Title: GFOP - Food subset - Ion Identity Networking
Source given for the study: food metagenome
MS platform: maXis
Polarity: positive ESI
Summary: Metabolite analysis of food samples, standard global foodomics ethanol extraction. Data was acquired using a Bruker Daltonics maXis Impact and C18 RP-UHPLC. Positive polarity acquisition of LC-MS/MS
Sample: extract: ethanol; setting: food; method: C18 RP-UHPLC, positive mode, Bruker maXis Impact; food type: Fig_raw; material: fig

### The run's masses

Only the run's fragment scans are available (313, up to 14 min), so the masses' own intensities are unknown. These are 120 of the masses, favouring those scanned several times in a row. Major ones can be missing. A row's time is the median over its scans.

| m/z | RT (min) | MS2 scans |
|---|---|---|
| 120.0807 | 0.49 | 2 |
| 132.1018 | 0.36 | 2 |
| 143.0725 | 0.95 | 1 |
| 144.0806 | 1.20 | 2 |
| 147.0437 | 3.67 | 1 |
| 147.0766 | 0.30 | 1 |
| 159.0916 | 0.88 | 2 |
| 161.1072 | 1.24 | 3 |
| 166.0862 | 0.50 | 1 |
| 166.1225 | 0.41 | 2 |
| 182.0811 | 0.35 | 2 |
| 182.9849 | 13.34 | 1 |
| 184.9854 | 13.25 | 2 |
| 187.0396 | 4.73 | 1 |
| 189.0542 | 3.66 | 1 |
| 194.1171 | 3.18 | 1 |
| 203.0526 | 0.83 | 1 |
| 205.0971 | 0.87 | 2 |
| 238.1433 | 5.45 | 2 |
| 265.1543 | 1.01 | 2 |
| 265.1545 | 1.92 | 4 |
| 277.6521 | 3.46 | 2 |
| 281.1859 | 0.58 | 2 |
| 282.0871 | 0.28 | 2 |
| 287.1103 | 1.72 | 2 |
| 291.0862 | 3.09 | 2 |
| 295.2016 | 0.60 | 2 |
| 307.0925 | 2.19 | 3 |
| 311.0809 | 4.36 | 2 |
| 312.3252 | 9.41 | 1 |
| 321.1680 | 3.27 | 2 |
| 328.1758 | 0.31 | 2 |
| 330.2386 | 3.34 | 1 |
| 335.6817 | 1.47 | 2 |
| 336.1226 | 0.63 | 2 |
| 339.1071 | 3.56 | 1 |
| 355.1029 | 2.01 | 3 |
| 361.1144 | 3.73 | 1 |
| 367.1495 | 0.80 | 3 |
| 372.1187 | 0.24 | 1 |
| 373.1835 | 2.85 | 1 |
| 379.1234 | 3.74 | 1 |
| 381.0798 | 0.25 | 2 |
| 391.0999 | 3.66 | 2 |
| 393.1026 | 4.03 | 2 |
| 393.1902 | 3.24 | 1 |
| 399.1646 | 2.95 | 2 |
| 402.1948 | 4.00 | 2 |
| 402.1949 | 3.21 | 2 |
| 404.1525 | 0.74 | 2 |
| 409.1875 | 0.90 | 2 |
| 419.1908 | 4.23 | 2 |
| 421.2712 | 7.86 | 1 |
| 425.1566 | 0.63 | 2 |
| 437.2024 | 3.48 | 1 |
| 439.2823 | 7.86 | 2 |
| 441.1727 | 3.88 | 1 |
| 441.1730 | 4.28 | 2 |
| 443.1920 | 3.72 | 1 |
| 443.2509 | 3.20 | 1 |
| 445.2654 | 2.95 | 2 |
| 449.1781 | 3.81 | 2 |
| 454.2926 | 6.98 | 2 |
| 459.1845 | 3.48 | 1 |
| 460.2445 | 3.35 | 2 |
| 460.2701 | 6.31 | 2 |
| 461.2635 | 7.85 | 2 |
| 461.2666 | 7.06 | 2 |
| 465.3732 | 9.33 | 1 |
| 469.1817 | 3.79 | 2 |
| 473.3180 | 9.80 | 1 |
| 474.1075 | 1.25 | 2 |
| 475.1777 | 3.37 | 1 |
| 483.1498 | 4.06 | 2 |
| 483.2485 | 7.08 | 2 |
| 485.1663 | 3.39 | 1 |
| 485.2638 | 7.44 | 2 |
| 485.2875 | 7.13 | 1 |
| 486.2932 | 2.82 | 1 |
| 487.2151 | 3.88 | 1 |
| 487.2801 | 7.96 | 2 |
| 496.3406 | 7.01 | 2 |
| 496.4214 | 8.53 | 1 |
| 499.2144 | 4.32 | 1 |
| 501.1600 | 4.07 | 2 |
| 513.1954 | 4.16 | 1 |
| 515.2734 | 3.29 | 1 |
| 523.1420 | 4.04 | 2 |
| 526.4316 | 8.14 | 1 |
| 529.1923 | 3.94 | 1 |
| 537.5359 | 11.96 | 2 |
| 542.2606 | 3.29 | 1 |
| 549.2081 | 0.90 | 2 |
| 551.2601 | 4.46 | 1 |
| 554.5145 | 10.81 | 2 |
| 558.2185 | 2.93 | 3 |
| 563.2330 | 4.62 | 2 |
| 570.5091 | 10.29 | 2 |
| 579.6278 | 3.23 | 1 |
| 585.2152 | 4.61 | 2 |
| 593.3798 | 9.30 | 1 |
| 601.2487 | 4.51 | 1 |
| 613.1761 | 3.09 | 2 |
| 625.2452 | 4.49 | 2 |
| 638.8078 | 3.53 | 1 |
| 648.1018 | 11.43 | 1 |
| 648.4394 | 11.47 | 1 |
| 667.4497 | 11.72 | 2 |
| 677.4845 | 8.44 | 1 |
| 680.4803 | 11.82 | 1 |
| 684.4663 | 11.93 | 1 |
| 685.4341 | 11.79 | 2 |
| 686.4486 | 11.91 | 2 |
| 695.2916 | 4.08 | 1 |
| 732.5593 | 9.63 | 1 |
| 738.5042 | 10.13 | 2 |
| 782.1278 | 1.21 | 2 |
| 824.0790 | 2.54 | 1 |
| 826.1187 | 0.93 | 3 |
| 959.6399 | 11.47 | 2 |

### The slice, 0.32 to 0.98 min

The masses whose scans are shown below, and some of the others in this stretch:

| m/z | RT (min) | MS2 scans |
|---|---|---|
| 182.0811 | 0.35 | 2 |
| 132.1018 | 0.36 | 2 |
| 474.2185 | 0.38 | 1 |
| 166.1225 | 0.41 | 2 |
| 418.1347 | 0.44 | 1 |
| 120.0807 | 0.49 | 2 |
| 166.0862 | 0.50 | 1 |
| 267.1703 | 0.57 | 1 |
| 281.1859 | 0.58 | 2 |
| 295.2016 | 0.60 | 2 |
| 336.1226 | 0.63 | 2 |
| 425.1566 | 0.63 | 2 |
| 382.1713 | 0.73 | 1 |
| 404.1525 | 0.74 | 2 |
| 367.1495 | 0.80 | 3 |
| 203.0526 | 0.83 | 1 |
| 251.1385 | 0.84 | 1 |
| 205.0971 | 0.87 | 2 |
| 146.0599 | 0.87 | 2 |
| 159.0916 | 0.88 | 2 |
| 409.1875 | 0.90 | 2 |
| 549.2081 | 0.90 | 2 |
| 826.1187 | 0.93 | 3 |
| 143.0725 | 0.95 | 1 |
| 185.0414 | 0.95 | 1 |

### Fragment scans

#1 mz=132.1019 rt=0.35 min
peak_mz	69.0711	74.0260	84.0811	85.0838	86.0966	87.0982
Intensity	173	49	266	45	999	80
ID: [M+H]+ of C6H13NO2; a weak lead is Leucine, CC(C)CC(N)C(=O)O or something close to it. (p = 0.61). Class: Carboxylic acids and derivatives.
Peak assignments: 86.0966 C5H12N+ loss of CH2O2; 84.0811 C5H10N+ loss of CH4O2

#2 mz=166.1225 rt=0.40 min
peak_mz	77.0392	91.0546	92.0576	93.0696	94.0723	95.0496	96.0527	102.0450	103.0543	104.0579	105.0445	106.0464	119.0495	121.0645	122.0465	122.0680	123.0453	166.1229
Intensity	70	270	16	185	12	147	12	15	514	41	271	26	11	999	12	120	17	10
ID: Ion formula C10H16NO+; adduct and structure open. (p = 1.00).
Peak assignments: 166.1229 C10H16NO+ (precursor); 121.0645 C8H9O+ loss of C2H7N; 103.0543 C8H7+; 95.0496 C6H7O+ loss of C4H9N; 93.0696 C7H9+ loss of C3H7NO; 91.0546 C7H7+ loss of C3H9NO; 77.0392 C6H5+ loss of C4H11NO

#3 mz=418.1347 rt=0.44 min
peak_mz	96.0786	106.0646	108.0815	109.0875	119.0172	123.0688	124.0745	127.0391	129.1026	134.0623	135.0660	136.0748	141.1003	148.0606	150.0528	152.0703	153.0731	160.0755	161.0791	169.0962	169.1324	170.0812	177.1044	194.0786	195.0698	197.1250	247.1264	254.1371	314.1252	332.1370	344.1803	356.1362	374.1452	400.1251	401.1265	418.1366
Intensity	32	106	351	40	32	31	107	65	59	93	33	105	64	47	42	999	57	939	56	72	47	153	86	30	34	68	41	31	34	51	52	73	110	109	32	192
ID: Losses from the precursor: H2O to 400.1251, CO2 to 374.1452. By mass alone: 170.0812 C8H12NO3+, 129.1026 C6H13N2O+, 127.0391 C6H7O3+, 106.0646 C7H8N+. Formula: undetermined. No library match.

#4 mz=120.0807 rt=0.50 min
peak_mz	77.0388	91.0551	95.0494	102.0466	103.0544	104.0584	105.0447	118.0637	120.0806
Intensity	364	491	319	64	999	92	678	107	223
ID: Ion formula C8H10N+; adduct and structure open. This scan alone may not settle the call. (p = 0.98).
Peak assignments: 120.0806 C8H10N+ (precursor); 103.0544 C8H7+ loss of NH3; 91.0551 C7H7+ loss of CH3N; 77.0388 C6H5+ loss of C2H5N

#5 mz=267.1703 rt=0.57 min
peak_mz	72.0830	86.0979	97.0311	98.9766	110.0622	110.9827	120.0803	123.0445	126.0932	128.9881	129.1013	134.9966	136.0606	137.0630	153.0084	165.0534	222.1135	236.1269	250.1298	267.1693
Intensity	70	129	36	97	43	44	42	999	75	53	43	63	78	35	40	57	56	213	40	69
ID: Ion formula C14H23N2O3+; adduct and structure open. (p = 0.91).
Peak assignments: 267.1693 C14H23N2O3+ (precursor); 236.1269 C13H18NO3+ loss of CH5N; 129.1013 C6H13N2O+; 123.0445 C7H7O2+; 120.0803 C8H10N+
Structure candidates for C14H22N2O3 [M+H]+, most likely first: CNCCCCNC(=O)CCc1ccc(O)c(O)c1 (in silico) (0.08); N-(5-aminopentyl)-3-(3,4-dihydroxyphenyl)propanamide, NCCCCCNC(=O)CCc1ccc(O)c(O)c1 (0.04); none of these (0.88)

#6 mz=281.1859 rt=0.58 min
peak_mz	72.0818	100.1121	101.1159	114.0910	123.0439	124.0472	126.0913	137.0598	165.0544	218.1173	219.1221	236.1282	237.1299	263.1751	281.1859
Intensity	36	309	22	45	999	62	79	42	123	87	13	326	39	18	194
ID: Likely formula C15H24N2O3 ([M+H]+, ion C15H25N2O3+). (p = 0.96). Class: Phenols.
Peak assignments: 281.1859 C15H25N2O3+ (precursor); 236.1282 C13H18NO3+ loss of C2H7N; 218.1173 C13H16NO2+; 165.0544 C9H9O3+; 137.0598 C8H9O2+; 126.0913 C7H12NO+; 123.0439 C7H7O2+; 114.0910 C6H12NO+; 100.1121 C6H14N+

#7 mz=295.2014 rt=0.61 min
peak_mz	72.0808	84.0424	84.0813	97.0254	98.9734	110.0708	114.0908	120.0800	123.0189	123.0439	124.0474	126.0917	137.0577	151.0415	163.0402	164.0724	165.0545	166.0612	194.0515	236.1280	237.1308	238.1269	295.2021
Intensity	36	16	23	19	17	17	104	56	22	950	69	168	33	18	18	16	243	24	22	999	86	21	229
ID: Ion formula C16H27N2O3+; adduct and structure open. (p = 0.93).
Peak assignments: 295.2021 C16H27N2O3+ (precursor); 236.1280 C13H18NO3+ loss of C3H9N; 165.0545 C9H9O3+; 126.0917 C7H12NO+; 123.0439 C7H7O2+; 120.0800 C8H10N+; 114.0908 C6H12NO+
Structure candidates for C16H27N2O3 [M]+, most likely first: C[N+](C)(C)CCCCNC(=O)CCc1ccc(O)c(O)c1 (in silico) (0.12); none of these (0.88)

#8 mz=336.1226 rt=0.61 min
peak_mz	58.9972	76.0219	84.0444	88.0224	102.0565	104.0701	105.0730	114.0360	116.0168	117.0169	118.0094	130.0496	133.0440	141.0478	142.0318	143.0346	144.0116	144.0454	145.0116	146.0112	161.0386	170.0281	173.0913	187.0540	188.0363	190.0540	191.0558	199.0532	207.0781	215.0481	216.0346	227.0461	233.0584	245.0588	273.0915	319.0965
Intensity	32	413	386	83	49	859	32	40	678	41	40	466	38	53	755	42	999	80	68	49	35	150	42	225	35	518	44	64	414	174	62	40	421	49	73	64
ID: [M+H]+ of C12H21N3O6S; probably Glutathione ethyl ester, CCOC(=O)CNC(=O)C(CS)NC(=O)CCC(N)C(=O)O or a near isomer. (p = 0.78). Class: Carboxylic acids and derivatives.
Peak assignments: 319.0965 C12H19N2O6S+ loss of NH3; 245.0588 C9H13N2O4S+ loss of C3H9NO2; 233.0584 C8H13N2O4S+; 215.0481 C8H11N2O3S+; 199.0532 C8H11N2O2S+; 190.0540 C7H12NO3S+; 187.0540 C7H11N2O2S+; 173.0913 C7H13N2O3+; 144.0116 C5H6NO2S+; 142.0318 C6H8NOS+; 141.0478 C6H9N2S+; 130.0496 C5H8NO3+; 116.0168 C4H6NOS+; 104.0701 C4H10NO2+; 88.0224 C3H6NS+; 84.0444 C4H6NO+; 76.0219 C2H6NS+

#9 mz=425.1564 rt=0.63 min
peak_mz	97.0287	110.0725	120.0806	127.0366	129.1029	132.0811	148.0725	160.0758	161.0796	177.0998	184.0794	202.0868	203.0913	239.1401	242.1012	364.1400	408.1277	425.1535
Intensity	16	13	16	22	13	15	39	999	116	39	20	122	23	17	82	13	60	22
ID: Likely formula C19H24N2O9 ([M+H]+, ion C19H25N2O9+). (p = 0.95).
Peak assignments: 425.1535 C19H25N2O9+ (precursor); 408.1277 C19H22NO9+ loss of NH3; 242.1012 C11H16NO5+; 202.0868 C12H12NO2+; 160.0758 C10H10NO+

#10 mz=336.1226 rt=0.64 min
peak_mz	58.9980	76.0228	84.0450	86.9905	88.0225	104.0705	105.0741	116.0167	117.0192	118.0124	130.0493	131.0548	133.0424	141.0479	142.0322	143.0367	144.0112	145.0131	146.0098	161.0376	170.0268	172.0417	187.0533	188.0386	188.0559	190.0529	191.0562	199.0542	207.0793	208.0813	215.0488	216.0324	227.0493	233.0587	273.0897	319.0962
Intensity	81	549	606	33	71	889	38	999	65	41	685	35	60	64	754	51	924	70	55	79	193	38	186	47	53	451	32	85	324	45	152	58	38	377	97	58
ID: [M+H]+ of C12H21N3O6S; probably Glutathione ethyl ester, CCOC(=O)CNC(=O)C(CS)NC(=O)CCC(N)C(=O)O or a near isomer. (p = 0.78). Class: Carboxylic acids and derivatives.
Peak assignments: 319.0962 C12H19N2O6S+ loss of NH3; 273.0897 C11H17N2O4S+ loss of CH5NO2; 233.0587 C8H13N2O4S+; 216.0324 C8H10NO4S+; 215.0488 C8H11N2O3S+; 207.0793 C7H15N2O3S+; 199.0542 C8H11N2O2S+; 190.0529 C7H12NO3S+; 187.0533 C7H11N2O2S+; 170.0268 C7H8NO2S+; 161.0376 C5H9N2O2S+; 144.0112 C5H6NO2S+; 142.0322 C6H8NOS+; 141.0479 C6H9N2S+; 133.0424 C4H9N2OS+; 130.0493 C5H8NO3+; 116.0167 C4H6NOS+; 104.0705 C4H10NO2+; 84.0450 C4H6NO+

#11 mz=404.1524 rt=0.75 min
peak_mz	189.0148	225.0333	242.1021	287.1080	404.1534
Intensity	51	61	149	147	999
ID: Ion formula C15H27NNaO10+; adduct and structure open. This scan alone may not settle the call.

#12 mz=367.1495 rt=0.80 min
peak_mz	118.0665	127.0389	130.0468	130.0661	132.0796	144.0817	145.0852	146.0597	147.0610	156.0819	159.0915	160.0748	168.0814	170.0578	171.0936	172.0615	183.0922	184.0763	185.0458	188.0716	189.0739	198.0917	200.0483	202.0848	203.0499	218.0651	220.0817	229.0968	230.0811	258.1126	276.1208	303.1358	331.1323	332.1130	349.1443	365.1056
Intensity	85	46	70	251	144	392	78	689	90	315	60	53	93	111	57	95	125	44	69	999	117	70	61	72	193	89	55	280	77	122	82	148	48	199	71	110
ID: Tentative composition C17H23N2O7+. The call may need more than this one scan.

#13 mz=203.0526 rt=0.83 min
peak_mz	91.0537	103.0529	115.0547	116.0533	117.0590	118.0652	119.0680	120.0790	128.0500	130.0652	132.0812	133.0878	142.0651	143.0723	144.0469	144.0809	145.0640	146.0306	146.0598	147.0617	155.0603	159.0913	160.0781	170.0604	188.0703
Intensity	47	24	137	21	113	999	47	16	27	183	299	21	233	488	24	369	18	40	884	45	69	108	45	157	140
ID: By mass alone: 142.0651 C10H8N+, 130.0652 C9H8N+, 115.0547 C9H7+. Commonly read as 130.0652 (indole methylene), though other structures fit. Formula: undetermined. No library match.

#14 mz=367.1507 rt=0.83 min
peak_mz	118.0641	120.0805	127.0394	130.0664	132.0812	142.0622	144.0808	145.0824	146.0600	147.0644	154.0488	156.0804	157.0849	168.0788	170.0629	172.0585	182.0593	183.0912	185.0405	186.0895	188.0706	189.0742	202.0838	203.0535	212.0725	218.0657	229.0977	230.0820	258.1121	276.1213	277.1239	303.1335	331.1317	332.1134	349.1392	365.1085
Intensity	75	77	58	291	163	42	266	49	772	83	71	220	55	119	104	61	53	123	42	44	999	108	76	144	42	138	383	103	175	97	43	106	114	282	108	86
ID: [M+H]+ of C17H22N2O7. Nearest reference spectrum 1-beta-D-Glucopyranosyl-L-tryptophan, NC(Cc1cn(C2OC(CO)C(O)C(O)C2O)c2ccccc12)C(=O)O; the fit is partial, so an isomer is as likely. Compound class: Nucleosides, nucleotides, and analogues / Nucleoside and nucleotide analogues.
Peak assignments: 332.1134 C17H18NO6+ loss of H2O + NH3; 303.1335 C16H19N2O4+ loss of CH2O2 + H2O; 258.1121 C15H16NO3+; 230.0820 C13H12NO3+; 229.0977 C13H13N2O2+; 218.0657 C8H12NO6+; 188.0706 C11H10NO2+; 183.0912 C12H11N2+; 182.0593 C12H8NO+; 168.0788 C9H12O3+•; 156.0804 C11H10N+; 154.0488 C7H8NO3+; 146.0600 C9H8NO+; 144.0808 C10H10N+; 132.0812 C9H10N+; 118.0641 C8H8N+

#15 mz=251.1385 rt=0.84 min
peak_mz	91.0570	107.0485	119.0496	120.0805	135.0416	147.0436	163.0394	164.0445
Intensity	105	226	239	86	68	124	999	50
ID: [M+H]+ of C13H18N2O3; a weak lead is Caffeoyl putrescin, NCCCCNC(=O)C=Cc1ccc(O)c(O)c1 or something close to it. (p = 0.59).
Peak assignments: 163.0394 C9H7O3+ loss of C4H12N2; 147.0436 C9H7O2+; 120.0805 C8H10N+; 119.0496 C8H7O+; 107.0485 C7H7O+
Structure candidates for C13H18N2O3 [M+H]+, most likely first: Caffeoyl putrescin, NCCCCNC(=O)C=Cc1ccc(O)c(O)c1 (0.20); none of these (0.80)

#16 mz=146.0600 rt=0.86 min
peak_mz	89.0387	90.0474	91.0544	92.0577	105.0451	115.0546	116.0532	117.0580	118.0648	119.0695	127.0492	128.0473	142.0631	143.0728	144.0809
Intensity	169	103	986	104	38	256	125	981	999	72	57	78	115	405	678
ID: Ion formula C9H8NO+; adduct and structure open. (p = 1.00). Class: Indoles and derivatives. Possibly formed in the source.
Peak assignments: 118.0648 C8H8N+ loss of CO; 117.0580 C8H7N+•; 91.0544 C7H7+ loss of C2HNO; 89.0387 C7H5+ loss of C2H3NO

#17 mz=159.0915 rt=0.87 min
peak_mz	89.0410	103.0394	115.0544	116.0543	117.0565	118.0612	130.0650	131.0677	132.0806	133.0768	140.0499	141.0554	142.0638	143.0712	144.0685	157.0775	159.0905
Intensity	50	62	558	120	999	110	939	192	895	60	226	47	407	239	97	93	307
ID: Likely formula C10H10N2 ([M+H]+, ion C10H11N2+). (p = 0.94). Class: Indoles and derivatives.
Peak assignments: 159.0905 C10H11N2+ (precursor); 133.0768 C8H9N2+ loss of C2H2; 132.0806 C9H10N+ loss of HCN; 130.0650 C9H8N+ loss of CH3N; 117.0565 C8H7N+•; 115.0544 C9H7+ loss of CH4N2
Structure candidates for C10H10N2 [M+H]+, most likely first: 1,2,3,4-tetrahydropyrrolo[2,3-b]indole, c1ccc2c3c([nH]c2c1)NCC3 (0.39); 3-(aziridin-2-yl)-1H-indole, c1ccc2c(C3CN3)c[nH]c2c1 (0.10); 2-(1H-indol-3-yl)ethanimine, N=CCc1c[nH]c2ccccc12 (0.06); none of these (0.45)

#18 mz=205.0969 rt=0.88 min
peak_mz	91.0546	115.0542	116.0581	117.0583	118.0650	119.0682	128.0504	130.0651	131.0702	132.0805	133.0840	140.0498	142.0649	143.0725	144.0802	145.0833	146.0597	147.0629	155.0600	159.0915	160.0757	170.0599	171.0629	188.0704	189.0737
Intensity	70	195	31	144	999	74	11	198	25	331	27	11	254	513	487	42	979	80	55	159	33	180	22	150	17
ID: Putatively Tryptophan (C11H12N2O2, [M+H]+): NC(Cc1c[nH]c2ccccc12)C(=O)O. Belongs to Organoheterocyclic compounds / Indoles and derivatives.
Peak assignments: 188.0704 C11H10NO2+ loss of NH3; 170.0599 C11H8NO+ loss of H2O + NH3; 159.0915 C10H11N2+ tryptophan immonium; 146.0597 C9H8NO+ loss of C2H5NO; 144.0802 C10H10N+ loss of CH3NO2; 143.0725 C10H9N+•; 142.0649 C10H8N+ loss of CH5NO2; 132.0805 C9H10N+ from *Cc1c[nH]c2ccccc12; 130.0651 C9H8N+ indolylmethyl (quinolinium); 118.0650 C8H8N+ from *c1c[nH]c2ccccc12; 115.0542 C9H7+ loss of C2H6N2O2; 91.0546 C7H7+

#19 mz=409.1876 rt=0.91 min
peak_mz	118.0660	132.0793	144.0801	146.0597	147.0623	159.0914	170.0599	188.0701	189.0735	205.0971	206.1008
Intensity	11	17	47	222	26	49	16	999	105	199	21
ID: Comes out with scan 18, and together they fit one molecule, C11H12N2O2, as [M+H]+ there and [2M+H]+ here. So this ion is probably C22H25N4O4+.
Peak assignments: 205.0971 C11H13N2O2+; 188.0701 C11H10NO2+; 159.0914 C10H11N2+; 146.0597 C9H8NO+; 144.0801 C10H10N+

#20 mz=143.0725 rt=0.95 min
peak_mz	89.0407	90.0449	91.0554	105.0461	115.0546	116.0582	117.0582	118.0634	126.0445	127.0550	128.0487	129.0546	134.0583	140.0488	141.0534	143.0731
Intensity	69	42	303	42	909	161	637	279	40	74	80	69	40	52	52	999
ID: By mass alone: 128.0487 C9H6N+, 115.0546 C9H7+. Formula: undetermined. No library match.

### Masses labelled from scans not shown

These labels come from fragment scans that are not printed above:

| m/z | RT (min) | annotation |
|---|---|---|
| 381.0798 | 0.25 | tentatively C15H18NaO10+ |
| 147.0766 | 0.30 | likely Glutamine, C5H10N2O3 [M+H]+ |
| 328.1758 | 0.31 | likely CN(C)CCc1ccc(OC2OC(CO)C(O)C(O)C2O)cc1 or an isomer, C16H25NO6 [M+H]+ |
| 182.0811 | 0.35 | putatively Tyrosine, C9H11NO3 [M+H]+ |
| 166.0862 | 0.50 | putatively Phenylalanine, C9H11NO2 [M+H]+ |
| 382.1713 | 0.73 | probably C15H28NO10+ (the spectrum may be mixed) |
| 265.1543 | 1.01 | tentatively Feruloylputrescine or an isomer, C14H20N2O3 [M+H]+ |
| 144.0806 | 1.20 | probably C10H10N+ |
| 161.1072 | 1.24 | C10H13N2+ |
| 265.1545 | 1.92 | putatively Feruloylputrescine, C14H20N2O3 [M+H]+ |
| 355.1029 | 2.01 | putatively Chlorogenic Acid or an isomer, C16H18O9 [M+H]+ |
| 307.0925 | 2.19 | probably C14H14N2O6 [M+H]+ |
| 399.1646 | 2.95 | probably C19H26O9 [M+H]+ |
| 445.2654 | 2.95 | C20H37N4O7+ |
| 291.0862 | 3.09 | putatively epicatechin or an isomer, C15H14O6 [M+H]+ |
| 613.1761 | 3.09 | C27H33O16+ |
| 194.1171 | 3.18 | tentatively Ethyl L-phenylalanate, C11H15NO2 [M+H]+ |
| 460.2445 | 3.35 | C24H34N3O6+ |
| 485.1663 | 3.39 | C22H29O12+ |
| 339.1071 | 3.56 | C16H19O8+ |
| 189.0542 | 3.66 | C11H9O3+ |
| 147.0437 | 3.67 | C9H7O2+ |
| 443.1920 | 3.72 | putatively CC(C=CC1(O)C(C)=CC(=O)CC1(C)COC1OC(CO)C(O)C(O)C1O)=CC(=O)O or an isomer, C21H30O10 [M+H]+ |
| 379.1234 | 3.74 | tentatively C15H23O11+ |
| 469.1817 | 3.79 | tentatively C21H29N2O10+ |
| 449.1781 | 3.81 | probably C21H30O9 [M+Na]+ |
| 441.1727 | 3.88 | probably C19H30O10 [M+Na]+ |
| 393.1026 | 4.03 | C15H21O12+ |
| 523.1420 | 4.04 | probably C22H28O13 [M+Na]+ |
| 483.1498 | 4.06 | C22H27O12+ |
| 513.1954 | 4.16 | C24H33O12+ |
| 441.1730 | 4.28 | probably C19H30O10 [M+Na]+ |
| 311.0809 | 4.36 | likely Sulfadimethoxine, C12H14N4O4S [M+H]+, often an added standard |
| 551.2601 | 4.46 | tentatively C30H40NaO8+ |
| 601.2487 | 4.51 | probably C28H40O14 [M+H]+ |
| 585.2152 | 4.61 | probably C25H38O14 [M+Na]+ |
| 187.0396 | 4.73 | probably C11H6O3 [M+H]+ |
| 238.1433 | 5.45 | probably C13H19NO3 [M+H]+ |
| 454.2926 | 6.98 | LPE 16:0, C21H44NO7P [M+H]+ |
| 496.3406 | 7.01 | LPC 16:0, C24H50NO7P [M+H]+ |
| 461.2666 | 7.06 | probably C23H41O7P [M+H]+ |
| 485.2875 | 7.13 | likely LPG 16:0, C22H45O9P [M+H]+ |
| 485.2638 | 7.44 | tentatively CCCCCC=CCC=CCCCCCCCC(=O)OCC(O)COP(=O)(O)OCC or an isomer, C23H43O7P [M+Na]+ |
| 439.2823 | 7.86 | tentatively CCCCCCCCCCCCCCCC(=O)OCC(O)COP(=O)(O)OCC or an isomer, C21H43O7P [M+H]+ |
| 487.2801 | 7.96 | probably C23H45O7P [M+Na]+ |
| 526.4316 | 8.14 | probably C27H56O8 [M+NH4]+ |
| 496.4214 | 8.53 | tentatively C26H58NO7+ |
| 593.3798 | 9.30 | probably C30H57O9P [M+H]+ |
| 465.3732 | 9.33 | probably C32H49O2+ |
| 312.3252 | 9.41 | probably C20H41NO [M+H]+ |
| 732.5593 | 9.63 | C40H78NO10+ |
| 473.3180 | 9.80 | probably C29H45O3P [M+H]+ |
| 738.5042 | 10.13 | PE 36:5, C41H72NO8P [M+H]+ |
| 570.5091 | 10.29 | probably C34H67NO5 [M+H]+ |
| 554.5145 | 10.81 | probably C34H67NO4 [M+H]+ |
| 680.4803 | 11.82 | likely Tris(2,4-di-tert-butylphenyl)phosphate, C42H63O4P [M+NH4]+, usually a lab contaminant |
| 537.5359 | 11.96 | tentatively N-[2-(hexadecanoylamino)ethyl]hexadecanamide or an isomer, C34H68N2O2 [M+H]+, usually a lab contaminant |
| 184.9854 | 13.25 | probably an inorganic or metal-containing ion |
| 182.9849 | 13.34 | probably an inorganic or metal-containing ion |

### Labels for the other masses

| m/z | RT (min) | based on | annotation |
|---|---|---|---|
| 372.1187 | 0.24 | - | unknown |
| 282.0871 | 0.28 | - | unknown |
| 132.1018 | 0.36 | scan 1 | tentatively Leucine or an isomer, C6H13NO2 [M+H]+ |
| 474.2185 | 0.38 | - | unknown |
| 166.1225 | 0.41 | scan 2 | C10H16NO+ |
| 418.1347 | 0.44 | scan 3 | unknown |
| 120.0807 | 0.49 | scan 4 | probably C8H10N+ |
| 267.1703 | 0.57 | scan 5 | C14H23N2O3+ |
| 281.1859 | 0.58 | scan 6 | probably C15H24N2O3 [M+H]+ |
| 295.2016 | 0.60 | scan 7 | C16H27N2O3+ |
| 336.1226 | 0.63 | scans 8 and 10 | likely Glutathione ethyl ester or an isomer, C12H21N3O6S [M+H]+ |
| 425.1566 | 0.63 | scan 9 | probably C19H24N2O9 [M+H]+ |
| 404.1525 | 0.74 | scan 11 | probably C15H27NNaO10+ |
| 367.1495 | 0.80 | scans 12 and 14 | tentatively 1-beta-D-Glucopyranosyl-L-tryptophan or an isomer, C17H22N2O7 [M+H]+ |
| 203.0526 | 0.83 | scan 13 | unknown |
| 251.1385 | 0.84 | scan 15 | tentatively Caffeoyl putrescin or an isomer, C13H18N2O3 [M+H]+ |
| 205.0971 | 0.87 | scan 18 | putatively Tryptophan, C11H12N2O2 [M+H]+ |
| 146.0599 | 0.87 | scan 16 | C9H8NO+ |
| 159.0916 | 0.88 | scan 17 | probably C10H10N2 [M+H]+ |
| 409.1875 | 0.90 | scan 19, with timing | probably [2M+H]+ of the molecule that gives 205.0971 (putatively Tryptophan) |
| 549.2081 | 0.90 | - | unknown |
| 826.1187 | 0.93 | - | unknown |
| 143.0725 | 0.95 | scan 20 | unknown |
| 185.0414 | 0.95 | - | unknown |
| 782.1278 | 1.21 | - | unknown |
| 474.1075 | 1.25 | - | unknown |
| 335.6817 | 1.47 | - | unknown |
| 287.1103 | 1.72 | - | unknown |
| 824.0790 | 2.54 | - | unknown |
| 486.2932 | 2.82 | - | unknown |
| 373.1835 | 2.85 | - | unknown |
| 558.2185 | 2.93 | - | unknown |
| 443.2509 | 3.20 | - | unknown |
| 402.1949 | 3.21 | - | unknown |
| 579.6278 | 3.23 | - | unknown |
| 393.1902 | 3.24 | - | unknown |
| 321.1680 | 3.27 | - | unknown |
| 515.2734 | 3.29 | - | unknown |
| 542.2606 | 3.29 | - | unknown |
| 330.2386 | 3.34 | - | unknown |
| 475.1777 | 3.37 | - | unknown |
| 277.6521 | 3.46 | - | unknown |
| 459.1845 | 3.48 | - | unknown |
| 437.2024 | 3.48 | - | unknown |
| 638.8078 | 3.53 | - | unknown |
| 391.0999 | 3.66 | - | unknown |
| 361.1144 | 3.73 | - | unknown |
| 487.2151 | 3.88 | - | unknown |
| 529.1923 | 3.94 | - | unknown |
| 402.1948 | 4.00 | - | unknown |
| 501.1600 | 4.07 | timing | probably [M+H]+ of the molecule that gives 523.1420 (C22H28O13) |
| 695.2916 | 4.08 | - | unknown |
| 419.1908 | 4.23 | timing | probably [M+H]+ of the molecule that gives 441.1730 (C19H30O10) |
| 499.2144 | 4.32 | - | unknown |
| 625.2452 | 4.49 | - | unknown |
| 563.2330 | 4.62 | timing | probably [M+H]+ of the molecule that gives 585.2152 (C25H38O14) |
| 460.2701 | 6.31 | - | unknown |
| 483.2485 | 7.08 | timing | probably [M+Na]+ of the molecule that gives 461.2666 (C23H41O7P) |
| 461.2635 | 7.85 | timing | probably [M+Na]+ of the molecule that gives 439.2823 (tentatively CCCCCCCCCCCCCCCC(=O)OCC(O)COP(=O)(O)OCC or an isomer) |
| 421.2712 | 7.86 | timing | probably [M+H-H2O]+ of the molecule that gives 439.2823 (tentatively CCCCCCCCCCCCCCCC(=O)OCC(O)COP(=O)(O)OCC or an isomer) |
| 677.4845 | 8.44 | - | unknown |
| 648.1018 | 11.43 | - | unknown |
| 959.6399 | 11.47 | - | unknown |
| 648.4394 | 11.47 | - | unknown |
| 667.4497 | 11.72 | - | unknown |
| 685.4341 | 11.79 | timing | probably [M+Na]+ of the molecule that gives 680.4803 (likely Tris(2,4-di-tert-butylphenyl)phosphate), usually a lab contaminant |
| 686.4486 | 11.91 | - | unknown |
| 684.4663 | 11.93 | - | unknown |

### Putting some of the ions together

- At 0.87 min, 2 masses probably come from one molecule, putatively Tryptophan (C11H12N2O2): 205.0971 [M+H]+ and 409.1875 [2M+H]+.
- At 4.04 min, 2 masses probably come from one molecule, C22H28O13: 523.1420 [M+Na]+ and 501.1600 [M+H]+.
- At 4.28 min, 2 masses probably come from one molecule, C19H30O10: 441.1730 [M+Na]+ and 419.1908 [M+H]+.
- At 4.61 min, 2 masses probably come from one molecule, C25H38O14: 585.2152 [M+Na]+ and 563.2330 [M+H]+.
- At 7.06 min, 2 masses probably come from one molecule, C23H41O7P: 461.2666 [M+H]+ and 483.2485 [M+Na]+.
- At 7.86 min, 3 masses probably come from one molecule, tentatively CCCCCCCCCCCCCCCC(=O)OCC(O)COP(=O)(O)OCC or an isomer (C21H43O7P): 439.2823 [M+H]+, 461.2635 [M+Na]+ and 421.2712 [M+H-H2O]+.
- At 11.82 min, 2 masses probably come from one molecule, likely Tris(2,4-di-tert-butylphenyl)phosphate (C42H63O4P), usually a lab contaminant: 680.4803 [M+NH4]+ and 685.4341 [M+Na]+.